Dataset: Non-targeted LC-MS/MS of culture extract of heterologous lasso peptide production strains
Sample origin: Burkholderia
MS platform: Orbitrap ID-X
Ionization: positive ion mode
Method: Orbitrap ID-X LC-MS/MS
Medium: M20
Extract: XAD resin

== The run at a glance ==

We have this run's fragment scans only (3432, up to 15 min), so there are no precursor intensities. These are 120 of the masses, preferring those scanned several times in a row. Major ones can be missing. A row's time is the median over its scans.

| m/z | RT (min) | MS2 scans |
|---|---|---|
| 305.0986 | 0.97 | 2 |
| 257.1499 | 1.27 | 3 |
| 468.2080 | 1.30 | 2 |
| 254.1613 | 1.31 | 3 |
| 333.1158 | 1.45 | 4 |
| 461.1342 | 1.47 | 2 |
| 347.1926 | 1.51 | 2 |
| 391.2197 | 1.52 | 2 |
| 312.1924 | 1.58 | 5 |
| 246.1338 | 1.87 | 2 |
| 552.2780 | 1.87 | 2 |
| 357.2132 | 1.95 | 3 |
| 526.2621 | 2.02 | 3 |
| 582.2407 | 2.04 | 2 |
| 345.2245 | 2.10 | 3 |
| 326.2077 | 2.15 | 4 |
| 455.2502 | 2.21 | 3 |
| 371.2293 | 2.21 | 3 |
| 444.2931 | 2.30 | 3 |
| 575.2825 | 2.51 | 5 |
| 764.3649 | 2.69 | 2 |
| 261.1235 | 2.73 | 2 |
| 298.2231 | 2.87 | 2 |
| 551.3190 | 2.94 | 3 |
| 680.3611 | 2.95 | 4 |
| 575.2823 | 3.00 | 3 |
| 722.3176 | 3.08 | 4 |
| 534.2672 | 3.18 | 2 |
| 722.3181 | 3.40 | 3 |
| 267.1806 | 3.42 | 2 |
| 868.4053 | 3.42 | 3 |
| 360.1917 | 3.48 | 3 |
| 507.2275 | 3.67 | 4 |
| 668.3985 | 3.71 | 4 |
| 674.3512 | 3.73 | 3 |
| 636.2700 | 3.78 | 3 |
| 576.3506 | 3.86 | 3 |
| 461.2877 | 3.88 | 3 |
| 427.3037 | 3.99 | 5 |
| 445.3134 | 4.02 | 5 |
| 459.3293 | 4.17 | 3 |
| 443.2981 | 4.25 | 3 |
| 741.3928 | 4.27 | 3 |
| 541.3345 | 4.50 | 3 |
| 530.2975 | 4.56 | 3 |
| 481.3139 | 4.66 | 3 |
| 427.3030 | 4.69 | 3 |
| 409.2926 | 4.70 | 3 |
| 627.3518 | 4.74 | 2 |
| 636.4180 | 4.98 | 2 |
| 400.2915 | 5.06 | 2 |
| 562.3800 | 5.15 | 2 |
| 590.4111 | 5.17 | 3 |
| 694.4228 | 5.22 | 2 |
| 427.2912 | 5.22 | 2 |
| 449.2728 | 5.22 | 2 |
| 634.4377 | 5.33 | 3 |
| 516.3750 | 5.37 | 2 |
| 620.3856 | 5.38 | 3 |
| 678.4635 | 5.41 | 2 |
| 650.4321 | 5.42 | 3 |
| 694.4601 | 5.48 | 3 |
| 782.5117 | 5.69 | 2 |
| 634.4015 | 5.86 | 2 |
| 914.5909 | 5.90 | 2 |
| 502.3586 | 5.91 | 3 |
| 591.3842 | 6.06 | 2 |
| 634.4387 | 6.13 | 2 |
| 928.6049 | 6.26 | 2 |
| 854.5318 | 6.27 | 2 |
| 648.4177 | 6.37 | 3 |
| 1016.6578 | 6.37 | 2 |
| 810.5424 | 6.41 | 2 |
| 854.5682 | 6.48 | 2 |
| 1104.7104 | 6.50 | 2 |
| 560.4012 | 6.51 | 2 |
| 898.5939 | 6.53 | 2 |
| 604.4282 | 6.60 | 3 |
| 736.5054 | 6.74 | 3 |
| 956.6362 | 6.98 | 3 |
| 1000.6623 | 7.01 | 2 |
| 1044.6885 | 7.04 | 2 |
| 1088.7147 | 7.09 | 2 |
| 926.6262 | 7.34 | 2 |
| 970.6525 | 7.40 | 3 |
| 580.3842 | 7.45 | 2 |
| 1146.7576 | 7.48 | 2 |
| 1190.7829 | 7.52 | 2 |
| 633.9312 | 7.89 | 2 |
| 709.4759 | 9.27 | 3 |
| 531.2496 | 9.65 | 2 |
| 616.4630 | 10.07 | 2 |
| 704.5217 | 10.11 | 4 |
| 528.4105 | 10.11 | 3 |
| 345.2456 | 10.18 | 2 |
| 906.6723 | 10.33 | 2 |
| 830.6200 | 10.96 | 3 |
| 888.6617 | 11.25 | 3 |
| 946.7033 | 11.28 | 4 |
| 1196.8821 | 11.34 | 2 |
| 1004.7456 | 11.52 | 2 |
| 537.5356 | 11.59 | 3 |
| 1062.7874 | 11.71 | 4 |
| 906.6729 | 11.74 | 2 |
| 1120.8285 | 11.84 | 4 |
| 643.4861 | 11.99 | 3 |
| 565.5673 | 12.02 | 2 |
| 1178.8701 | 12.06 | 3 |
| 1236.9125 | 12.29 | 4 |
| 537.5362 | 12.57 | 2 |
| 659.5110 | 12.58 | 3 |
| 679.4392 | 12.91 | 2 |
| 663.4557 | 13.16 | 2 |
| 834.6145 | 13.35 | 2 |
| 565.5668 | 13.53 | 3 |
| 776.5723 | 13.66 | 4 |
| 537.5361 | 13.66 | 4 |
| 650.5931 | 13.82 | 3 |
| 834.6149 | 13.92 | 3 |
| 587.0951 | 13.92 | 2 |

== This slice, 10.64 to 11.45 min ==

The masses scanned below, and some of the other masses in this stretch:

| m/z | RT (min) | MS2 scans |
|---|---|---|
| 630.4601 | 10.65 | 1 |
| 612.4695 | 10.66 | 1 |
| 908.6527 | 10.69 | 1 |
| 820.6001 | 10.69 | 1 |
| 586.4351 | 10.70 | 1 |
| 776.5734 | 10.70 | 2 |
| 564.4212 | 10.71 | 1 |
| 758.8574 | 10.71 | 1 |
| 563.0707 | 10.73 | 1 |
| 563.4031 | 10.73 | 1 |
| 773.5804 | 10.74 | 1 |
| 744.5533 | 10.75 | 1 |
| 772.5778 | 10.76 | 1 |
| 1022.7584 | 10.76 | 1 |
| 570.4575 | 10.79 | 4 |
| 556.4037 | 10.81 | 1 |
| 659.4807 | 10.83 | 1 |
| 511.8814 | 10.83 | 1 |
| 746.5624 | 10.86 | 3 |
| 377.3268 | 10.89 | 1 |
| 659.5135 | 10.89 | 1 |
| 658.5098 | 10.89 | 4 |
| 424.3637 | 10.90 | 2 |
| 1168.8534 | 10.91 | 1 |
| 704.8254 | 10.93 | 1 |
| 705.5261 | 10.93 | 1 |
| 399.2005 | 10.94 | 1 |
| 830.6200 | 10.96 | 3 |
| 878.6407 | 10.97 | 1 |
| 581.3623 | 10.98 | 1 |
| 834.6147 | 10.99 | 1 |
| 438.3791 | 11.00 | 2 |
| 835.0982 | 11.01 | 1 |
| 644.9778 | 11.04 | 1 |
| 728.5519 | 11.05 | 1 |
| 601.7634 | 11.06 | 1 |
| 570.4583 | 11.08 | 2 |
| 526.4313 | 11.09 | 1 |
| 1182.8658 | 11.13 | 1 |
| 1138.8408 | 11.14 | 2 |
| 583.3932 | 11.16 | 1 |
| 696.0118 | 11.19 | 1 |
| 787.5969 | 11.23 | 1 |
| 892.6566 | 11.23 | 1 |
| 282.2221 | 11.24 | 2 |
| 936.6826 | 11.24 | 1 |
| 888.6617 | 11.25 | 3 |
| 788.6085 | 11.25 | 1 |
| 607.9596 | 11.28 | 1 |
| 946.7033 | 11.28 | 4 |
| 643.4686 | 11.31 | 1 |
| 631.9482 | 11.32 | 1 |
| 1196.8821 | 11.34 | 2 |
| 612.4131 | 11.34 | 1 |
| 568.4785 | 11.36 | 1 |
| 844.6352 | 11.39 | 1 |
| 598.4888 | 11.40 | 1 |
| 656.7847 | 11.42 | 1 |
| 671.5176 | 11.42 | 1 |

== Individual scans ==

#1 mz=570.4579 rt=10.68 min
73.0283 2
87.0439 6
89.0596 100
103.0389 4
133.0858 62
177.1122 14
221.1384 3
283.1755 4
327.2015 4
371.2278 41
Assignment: Likely formula C29H60O9 ([M+NH4]+, ion C29H64NO9+). Confidence 0.96. Likely class: Organooxygen compounds.
Annotated peaks:
371.2278 = C16H35O9+
327.2015 = C14H31O8+
177.1122 = C8H17O4+
89.0596 = C4H9O2+
87.0439 = C4H7O2+
Ranked candidates for C29H60O9 [M+NH4]+:
CCCCCCCCCCCC(C)OCCOCCOCCOCCOCCOCCOCCOCCO (26%)
CCCCCCCCCCCCCOCCOCCOCCOCCOCCOCCOCCOCCO (14%)
CCCCCCCCCCC(CC)OCCOCCOCCOCCOCCOCCOCCOCCO (in silico) (4%)
CCCCCCC(CCCCCC)OCCOCCOCCOCCOCCOCCOCCOCCO (in silico) (3%)
other (53%)

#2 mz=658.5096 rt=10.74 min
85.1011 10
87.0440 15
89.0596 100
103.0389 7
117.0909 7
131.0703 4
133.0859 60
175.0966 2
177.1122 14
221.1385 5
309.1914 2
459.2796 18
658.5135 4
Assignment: [M+NH4]+ of C33H68O11; a weak lead is C13-Alcohol-10-ethoxylate, CCCCCCCCCCCCCOCCOCCOCCOCCOCCOCCOCCOCCOCCOCCO or something close to it. Confidence 0.52. Likely class: Organooxygen compounds.
Annotated peaks:
658.5135 = C33H72NO11+ (precursor)
459.2796 = C20H43O11+
221.1385 = C10H21O5+
177.1122 = C8H17O4+
131.0703 = C6H11O3+
117.0909 = C6H13O2+
103.0389 = C4H7O3+
89.0596 = C4H9O2+
87.0440 = C4H7O2+
85.1011 = C6H13+
Ranked candidates for C33H68O11 [M+NH4]+:
C13-Alcohol-10-ethoxylate, CCCCCCCCCCCCCOCCOCCOCCOCCOCCOCCOCCOCCOCCOCCO (32%)
CC(C)CCCCCCCCCCOCCOCCOCCOCCOCCOCCOCCOCCOCCOCCO (5%)
other (63%)

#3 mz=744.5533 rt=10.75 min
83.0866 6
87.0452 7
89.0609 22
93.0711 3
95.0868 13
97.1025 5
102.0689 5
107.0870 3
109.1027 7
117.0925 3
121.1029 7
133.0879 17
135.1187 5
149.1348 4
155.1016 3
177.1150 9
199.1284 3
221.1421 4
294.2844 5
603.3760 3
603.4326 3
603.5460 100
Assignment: Probably PE 36:2, C41H78NO8P, as [M+H]+. Confidence 0.76.
Annotated peaks:
603.5460 = C36H76O4P+

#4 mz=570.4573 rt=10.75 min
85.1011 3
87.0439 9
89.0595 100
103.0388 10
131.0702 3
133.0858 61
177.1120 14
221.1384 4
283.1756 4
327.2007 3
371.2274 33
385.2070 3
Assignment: Likely formula C29H60O9 ([M+NH4]+, ion C29H64NO9+). Confidence 0.95.
Annotated peaks:
371.2274 = C16H35O9+
177.1120 = C8H17O4+
103.0388 = C4H7O3+
89.0595 = C4H9O2+
87.0439 = C4H7O2+
Ranked candidates for C29H60O9 [M+NH4]+:
CCCCCCCCCCCC(C)OCCOCCOCCOCCOCCOCCOCCOCCO (26%)
CCCCCCCCCCCCCOCCOCCOCCOCCOCCOCCOCCOCCO (14%)
CCCCCCCCCCC(CC)OCCOCCOCCOCCOCCOCCOCCOCCO (in silico) (4%)
CCCCCCC(CCCCCC)OCCOCCOCCOCCOCCOCCOCCOCCO (in silico) (3%)
other (53%)

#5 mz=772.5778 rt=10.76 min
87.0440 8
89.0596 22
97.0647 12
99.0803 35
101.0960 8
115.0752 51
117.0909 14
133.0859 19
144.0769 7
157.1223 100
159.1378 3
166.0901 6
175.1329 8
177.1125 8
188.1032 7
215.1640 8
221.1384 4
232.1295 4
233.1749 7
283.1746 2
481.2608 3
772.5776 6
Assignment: Ion formula probably C39H82NO13+. Confidence 0.53.
Annotated peaks:
772.5776 = C39H82NO13+ (precursor)
233.1749 = C12H25O4+
215.1640 = C12H23O3+
177.1125 = C8H17O4+
175.1329 = C9H19O3+
157.1223 = C9H17O2+
117.0909 = C6H13O2+
115.0752 = C6H11O2+
101.0960 = C6H13O+
99.0803 = C6H11O+
97.0647 = C6H9O+
89.0596 = C4H9O2+
87.0440 = C4H7O2+
Ranked candidates for C39H78O13 [M+NH4]+:
C=CCOCC(C)OCC(C)OCC(C)OCC(C)OCC(C)OCC(C)OCC(C)OCC(C)OCC(C)OCC(C)OCC(C)OCC(C)O (in silico) (9%)
C=CCOC(C)COC(C)COC(C)COC(C)COC(C)COC(C)COC(C)COC(C)COC(C)COC(C)COC(C)COC(C)CO (in silico) (4%)
other (87%)

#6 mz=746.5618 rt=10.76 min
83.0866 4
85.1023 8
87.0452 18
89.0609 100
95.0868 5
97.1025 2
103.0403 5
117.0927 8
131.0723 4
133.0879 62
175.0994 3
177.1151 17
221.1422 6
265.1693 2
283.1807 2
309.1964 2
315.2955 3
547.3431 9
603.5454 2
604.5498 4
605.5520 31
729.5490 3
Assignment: Ion formula probably C37H80NO13+. This scan alone may not settle the call.

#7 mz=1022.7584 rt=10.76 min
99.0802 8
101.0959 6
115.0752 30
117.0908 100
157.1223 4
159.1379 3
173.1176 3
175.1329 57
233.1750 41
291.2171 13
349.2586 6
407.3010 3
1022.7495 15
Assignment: Tentatively CC(O)COC(C)COC(C)COC(C)COC(C)COC(C)COC(C)COC(C)COC(C)COC(C)COC(C)COC(C)COC(C)COC(C)COC(C)COC(C)COC(C)CO (C51H104O18, [M+NH4]+). Confidence 0.59.
Annotated peaks:
1022.7495 = C51H108NO18+ (precursor)
349.2586 = C18H37O6+
291.2171 = C15H31O5+
233.1750 = C12H25O4+
175.1329 = C9H19O3+
157.1223 = C9H17O2+
117.0908 = C6H13O2+
115.0752 = C6H11O2+
101.0959 = C6H13O+
99.0802 = C6H11O+
Ranked candidates for C51H104O18 [M+NH4]+:
CC(O)COC(C)COC(C)COC(C)COC(C)COC(C)COC(C)COC(C)COC(C)COC(C)COC(C)COC(C)COC(C)COC(C)COC(C)COC(C)COC(C)CO (59%)
other (41%)

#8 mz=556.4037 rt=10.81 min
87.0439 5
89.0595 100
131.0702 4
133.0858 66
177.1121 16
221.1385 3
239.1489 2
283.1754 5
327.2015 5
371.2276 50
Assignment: Likely formula C27H54O10 ([M+NH4]+, ion C27H58NO10+). Confidence 0.73.
Annotated peaks:
371.2276 = C16H35O9+
327.2015 = C14H31O8+
283.1754 = C12H27O7+
177.1121 = C8H17O4+
89.0595 = C4H9O2+
87.0439 = C4H7O2+
Ranked candidates for C27H54O10 [M+NH4]+:
CCCCCCCCCCCOCCOCCOCCOCCOCCOCCOCCOCC(=O)O (45%)
other (55%)

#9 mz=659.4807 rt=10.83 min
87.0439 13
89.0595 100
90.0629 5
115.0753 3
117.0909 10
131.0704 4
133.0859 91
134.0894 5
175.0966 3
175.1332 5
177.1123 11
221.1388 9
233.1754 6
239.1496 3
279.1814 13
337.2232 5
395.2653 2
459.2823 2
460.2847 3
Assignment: Ion formula probably C32H68NO12+. What was isolated is the M+1 isotope of that ion. Confidence 0.57.

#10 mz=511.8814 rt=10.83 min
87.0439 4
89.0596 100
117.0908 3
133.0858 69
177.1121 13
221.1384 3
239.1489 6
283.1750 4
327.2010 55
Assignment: By mass alone: 89.0596 C4H9O2+. Commonly read as 89.0596 (polyethylene glycol unit), though other structures fit.

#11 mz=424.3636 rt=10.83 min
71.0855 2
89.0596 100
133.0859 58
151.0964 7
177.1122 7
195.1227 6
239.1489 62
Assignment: [M+NH4]+ of C22H46O6; probably Laureth-5, CCCCCCCCCCCCOCCOCCOCCOCCOCCO or a near isomer. Confidence 0.78.
Annotated peaks:
239.1489 = C10H23O6+
195.1227 = C8H19O5+
151.0964 = C6H15O4+
Ranked candidates for C22H46O6 [M+NH4]+:
Laureth-5, CCCCCCCCCCCCOCCOCCOCCOCCOCCO (27%)
CCCCCCCCCCC(C)OCCOCCOCCOCCOCCO (17%)
CCCCCCCCCC(CC)OCCOCCOCCOCCOCCO (9%)
CCCCCCCC(CCCC)OCCOCCOCCOCCOCCO (4%)
other (43%)

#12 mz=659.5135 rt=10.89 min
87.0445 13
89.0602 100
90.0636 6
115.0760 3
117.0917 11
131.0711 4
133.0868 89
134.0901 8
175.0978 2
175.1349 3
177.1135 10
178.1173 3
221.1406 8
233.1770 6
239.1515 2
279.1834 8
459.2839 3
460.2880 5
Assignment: Ion formula probably C33H72NO11+. What was isolated is the M+1 isotope of that ion. Confidence 0.84.

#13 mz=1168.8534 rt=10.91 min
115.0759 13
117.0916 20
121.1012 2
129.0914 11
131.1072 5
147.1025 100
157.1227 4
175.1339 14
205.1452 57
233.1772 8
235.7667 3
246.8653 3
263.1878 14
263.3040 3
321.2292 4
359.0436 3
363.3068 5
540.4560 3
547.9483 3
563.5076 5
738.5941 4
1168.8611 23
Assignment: By mass alone: 131.1072 C7H15O2+, 129.0914 C7H13O2+, 117.0916 C6H13O2+, 115.0759 C6H11O2+.

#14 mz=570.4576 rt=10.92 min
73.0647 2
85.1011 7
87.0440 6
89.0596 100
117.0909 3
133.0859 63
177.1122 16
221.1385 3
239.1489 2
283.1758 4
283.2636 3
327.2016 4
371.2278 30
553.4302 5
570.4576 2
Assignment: Level 3: related to the [M+NH4]+ ion of Polidocanol, CCCCCCCCCCCCOCCOCCOCCOCCOCCOCCOCCOCCOCCO, with -CH2O (-30.0106 Da). Formula C29H60O9, [M+NH4]+. The scaffold is a hypothesis.
Annotated peaks:
570.4576 = C29H64NO9+ (precursor)
553.4302 = C29H61O9+ (NH3 lost)
371.2278 = C16H35O9+
327.2016 = C14H31O8+
283.1758 = C12H27O7+
239.1489 = C10H23O6+
221.1385 = C10H21O5+
177.1122 = C8H17O4+
117.0909 = C6H13O2+
89.0596 = C4H9O2+
87.0440 = C4H7O2+
85.1011 = C6H13+
73.0647 = C4H9O+

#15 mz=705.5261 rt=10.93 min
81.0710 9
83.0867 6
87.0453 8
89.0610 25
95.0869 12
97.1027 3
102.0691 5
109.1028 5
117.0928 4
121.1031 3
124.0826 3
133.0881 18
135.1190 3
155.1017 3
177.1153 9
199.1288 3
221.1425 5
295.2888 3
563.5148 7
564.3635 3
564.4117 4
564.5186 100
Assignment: Ion formula probably C38H75NO8P+. What was isolated is the M+1 isotope of that ion.

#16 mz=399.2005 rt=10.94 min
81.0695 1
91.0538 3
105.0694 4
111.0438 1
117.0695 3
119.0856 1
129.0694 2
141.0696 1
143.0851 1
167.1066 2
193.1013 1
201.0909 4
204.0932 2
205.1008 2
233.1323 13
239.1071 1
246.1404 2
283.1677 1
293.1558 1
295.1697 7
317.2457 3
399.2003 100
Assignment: Ion formula probably C18H32NaO8+. This ion alone may not settle the call.

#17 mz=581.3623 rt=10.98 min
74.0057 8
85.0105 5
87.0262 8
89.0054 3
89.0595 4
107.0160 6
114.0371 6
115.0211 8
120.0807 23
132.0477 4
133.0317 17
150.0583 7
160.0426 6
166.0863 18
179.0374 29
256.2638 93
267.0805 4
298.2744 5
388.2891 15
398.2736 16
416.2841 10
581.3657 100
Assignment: By mass alone: 120.0807 C8H10N+. Commonly read as 120.0807 (phenylalanine immonium), though other structures fit. Formula candidates: C31H53N2O6S+, score 0.12.

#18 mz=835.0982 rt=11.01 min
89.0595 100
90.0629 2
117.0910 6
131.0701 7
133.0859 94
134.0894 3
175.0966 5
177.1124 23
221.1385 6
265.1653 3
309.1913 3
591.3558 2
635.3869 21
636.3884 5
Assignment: By mass alone: 131.0701 C6H11O3+, 117.0910 C6H13O2+, 89.0595 C4H9O2+. Commonly read as 89.0595 (polyethylene glycol unit), though other structures fit.

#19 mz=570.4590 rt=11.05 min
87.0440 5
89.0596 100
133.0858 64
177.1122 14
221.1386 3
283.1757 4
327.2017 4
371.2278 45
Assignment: Likely formula C29H60O9 ([M+NH4]+, ion C29H64NO9+). Confidence 0.96. Likely class: Organooxygen compounds.
Annotated peaks:
371.2278 = C16H35O9+
283.1757 = C12H27O7+
177.1122 = C8H17O4+
89.0596 = C4H9O2+
87.0440 = C4H7O2+
Ranked candidates for C29H60O9 [M+NH4]+:
CCCCCCCCCCCC(C)OCCOCCOCCOCCOCCOCCOCCOCCO (26%)
CCCCCCCCCCCCCOCCOCCOCCOCCOCCOCCOCCOCCO (14%)
CCCCCCCCCCC(CC)OCCOCCOCCOCCOCCOCCOCCOCCO (in silico) (4%)
CCCCCCC(CCCCCC)OCCOCCOCCOCCOCCOCCOCCOCCO (in silico) (3%)
other (53%)

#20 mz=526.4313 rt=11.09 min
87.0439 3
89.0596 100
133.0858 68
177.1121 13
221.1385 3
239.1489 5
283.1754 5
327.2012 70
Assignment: Likely formula C27H56O8 ([M+NH4]+, ion C27H60NO8+). Confidence 0.99.
Annotated peaks:
327.2012 = C14H31O8+
283.1754 = C12H27O7+
239.1489 = C10H23O6+
Ranked candidates for C27H56O8 [M+NH4]+:
CCCCCCCCCCCCCOCCOCCOCCOCCOCCOCCOCCO (19%)
CCCCCCCCCCCC(C)OCCOCCOCCOCCOCCOCCOCCO (in silico) (10%)
other (71%)

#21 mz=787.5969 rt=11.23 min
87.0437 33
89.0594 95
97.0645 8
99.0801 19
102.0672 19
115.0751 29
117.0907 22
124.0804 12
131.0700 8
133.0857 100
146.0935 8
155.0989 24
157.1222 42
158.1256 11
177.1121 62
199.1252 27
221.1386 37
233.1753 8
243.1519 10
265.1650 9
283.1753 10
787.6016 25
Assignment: By mass alone: 157.1222 C9H17O2+, 89.0594 C4H9O2+, 87.0437 C4H7O2+. Commonly read as 89.0594 (polyethylene glycol unit), though other structures fit.

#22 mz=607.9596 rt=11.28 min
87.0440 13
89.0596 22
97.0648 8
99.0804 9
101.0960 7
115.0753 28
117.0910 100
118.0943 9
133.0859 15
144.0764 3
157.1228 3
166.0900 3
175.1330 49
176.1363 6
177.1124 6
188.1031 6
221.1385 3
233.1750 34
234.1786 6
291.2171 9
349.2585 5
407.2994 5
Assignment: By mass alone: 117.0910 C6H13O2+, 115.0753 C6H11O2+, 101.0960 C6H13O+, 99.0804 C6H11O+, 97.0648 C6H9O+, 89.0596 C4H9O2+, 87.0440 C4H7O2+. Commonly read as 89.0596 (polyethylene glycol unit), though other structures fit.

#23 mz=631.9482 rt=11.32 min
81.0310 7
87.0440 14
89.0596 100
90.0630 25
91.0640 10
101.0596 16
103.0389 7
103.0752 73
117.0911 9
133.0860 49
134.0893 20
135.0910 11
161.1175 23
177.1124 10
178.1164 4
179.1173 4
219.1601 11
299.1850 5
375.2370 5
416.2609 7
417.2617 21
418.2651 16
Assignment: By mass alone: 161.1175 C8H17O3+, 135.0910 C8H11N2+, 117.0911 C6H13O2+, 103.0752 C5H11O2+, 103.0389 C4H7O3+, 101.0596 C5H9O2+, 89.0596 C4H9O2+, 87.0440 C4H7O2+. Commonly read as 89.0596 (polyethylene glycol unit), though other structures fit.

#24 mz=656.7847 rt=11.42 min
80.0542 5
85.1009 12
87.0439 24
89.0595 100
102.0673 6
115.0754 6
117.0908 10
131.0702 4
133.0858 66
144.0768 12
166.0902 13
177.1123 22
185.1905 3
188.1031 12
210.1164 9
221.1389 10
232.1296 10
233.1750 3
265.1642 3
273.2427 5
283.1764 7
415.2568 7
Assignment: By mass alone: 144.0768 C5H10N3O2+, 115.0754 C6H11O2+, 89.0595 C4H9O2+, 87.0439 C4H7O2+, 85.1009 C6H13+. Commonly read as 89.0595 (polyethylene glycol unit), though other structures fit.

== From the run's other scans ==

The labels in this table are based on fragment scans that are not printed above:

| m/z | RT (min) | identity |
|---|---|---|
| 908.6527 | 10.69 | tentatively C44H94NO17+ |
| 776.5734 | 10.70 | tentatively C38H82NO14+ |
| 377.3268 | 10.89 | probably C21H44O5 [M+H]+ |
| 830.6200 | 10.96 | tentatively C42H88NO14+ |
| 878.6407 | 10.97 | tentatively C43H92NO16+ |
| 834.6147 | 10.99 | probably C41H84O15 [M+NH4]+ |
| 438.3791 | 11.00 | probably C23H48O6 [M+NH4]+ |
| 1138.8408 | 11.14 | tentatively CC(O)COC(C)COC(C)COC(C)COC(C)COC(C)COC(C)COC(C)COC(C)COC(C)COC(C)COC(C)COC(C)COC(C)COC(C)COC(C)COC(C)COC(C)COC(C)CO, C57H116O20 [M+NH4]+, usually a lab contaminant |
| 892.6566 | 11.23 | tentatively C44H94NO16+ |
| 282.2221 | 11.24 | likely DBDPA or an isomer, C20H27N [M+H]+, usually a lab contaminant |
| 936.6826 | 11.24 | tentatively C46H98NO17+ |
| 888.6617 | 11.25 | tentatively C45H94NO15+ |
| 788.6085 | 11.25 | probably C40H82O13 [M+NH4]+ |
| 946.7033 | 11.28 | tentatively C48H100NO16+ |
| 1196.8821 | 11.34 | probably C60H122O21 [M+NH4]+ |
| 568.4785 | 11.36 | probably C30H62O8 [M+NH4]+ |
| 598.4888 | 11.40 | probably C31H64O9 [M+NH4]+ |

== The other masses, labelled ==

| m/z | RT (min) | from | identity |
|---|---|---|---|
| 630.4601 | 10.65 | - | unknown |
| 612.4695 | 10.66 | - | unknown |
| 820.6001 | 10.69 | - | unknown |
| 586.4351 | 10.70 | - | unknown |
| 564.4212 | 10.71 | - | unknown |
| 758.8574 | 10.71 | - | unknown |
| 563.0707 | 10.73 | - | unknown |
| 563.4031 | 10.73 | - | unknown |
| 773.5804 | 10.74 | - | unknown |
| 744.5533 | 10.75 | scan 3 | likely PE 36:2, C41H78NO8P [M+H]+ |
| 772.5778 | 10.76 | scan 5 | tentatively C39H82NO13+ |
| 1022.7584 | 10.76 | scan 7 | tentatively CC(O)COC(C)COC(C)COC(C)COC(C)COC(C)COC(C)COC(C)COC(C)COC(C)COC(C)COC(C)COC(C)COC(C)COC(C)COC(C)COC(C)CO, C51H104O18 [M+NH4]+, usually a lab contaminant |
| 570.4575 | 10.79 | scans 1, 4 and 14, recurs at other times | probably C29H60O9 [M+NH4]+ (perhaps background, or a peak's tail) |
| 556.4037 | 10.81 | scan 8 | probably C27H54O10 [M+NH4]+ |
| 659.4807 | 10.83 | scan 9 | perhaps an isotope peak of C32H68NO12+ |
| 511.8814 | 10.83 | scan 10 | unknown |
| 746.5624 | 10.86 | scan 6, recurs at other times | tentatively C37H80NO13+ (perhaps background, or a peak's tail) |
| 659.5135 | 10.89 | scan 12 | perhaps an isotope peak of C33H72NO11+ |
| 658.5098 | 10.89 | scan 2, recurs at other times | tentatively C13-Alcohol-10-ethoxylate or an isomer, C33H68O11 [M+NH4]+, usually a lab contaminant (perhaps background, or a peak's tail) |
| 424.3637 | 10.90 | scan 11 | likely Laureth-5 or an isomer, C22H46O6 [M+NH4]+, usually a lab contaminant |
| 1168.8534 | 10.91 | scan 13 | unknown |
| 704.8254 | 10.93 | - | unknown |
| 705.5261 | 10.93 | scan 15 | perhaps an isotope peak of C38H75NO8P+ |
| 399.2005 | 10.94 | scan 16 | tentatively C18H32NaO8+ |
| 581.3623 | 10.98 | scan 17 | unknown |
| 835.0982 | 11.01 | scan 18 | unknown |
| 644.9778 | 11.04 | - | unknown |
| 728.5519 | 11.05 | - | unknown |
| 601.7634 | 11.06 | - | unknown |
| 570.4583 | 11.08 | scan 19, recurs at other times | probably C29H60O9 [M+NH4]+ (perhaps background, or a peak's tail) |
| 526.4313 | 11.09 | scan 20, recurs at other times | probably C27H56O8 [M+NH4]+ (perhaps background, or a peak's tail) |
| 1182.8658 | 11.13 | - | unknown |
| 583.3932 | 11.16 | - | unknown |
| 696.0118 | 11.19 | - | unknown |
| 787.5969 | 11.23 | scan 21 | unknown |
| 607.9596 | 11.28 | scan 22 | unknown |
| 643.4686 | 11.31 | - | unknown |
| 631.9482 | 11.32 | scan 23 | unknown |
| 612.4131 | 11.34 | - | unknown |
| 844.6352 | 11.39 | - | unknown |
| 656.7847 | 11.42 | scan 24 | unknown |
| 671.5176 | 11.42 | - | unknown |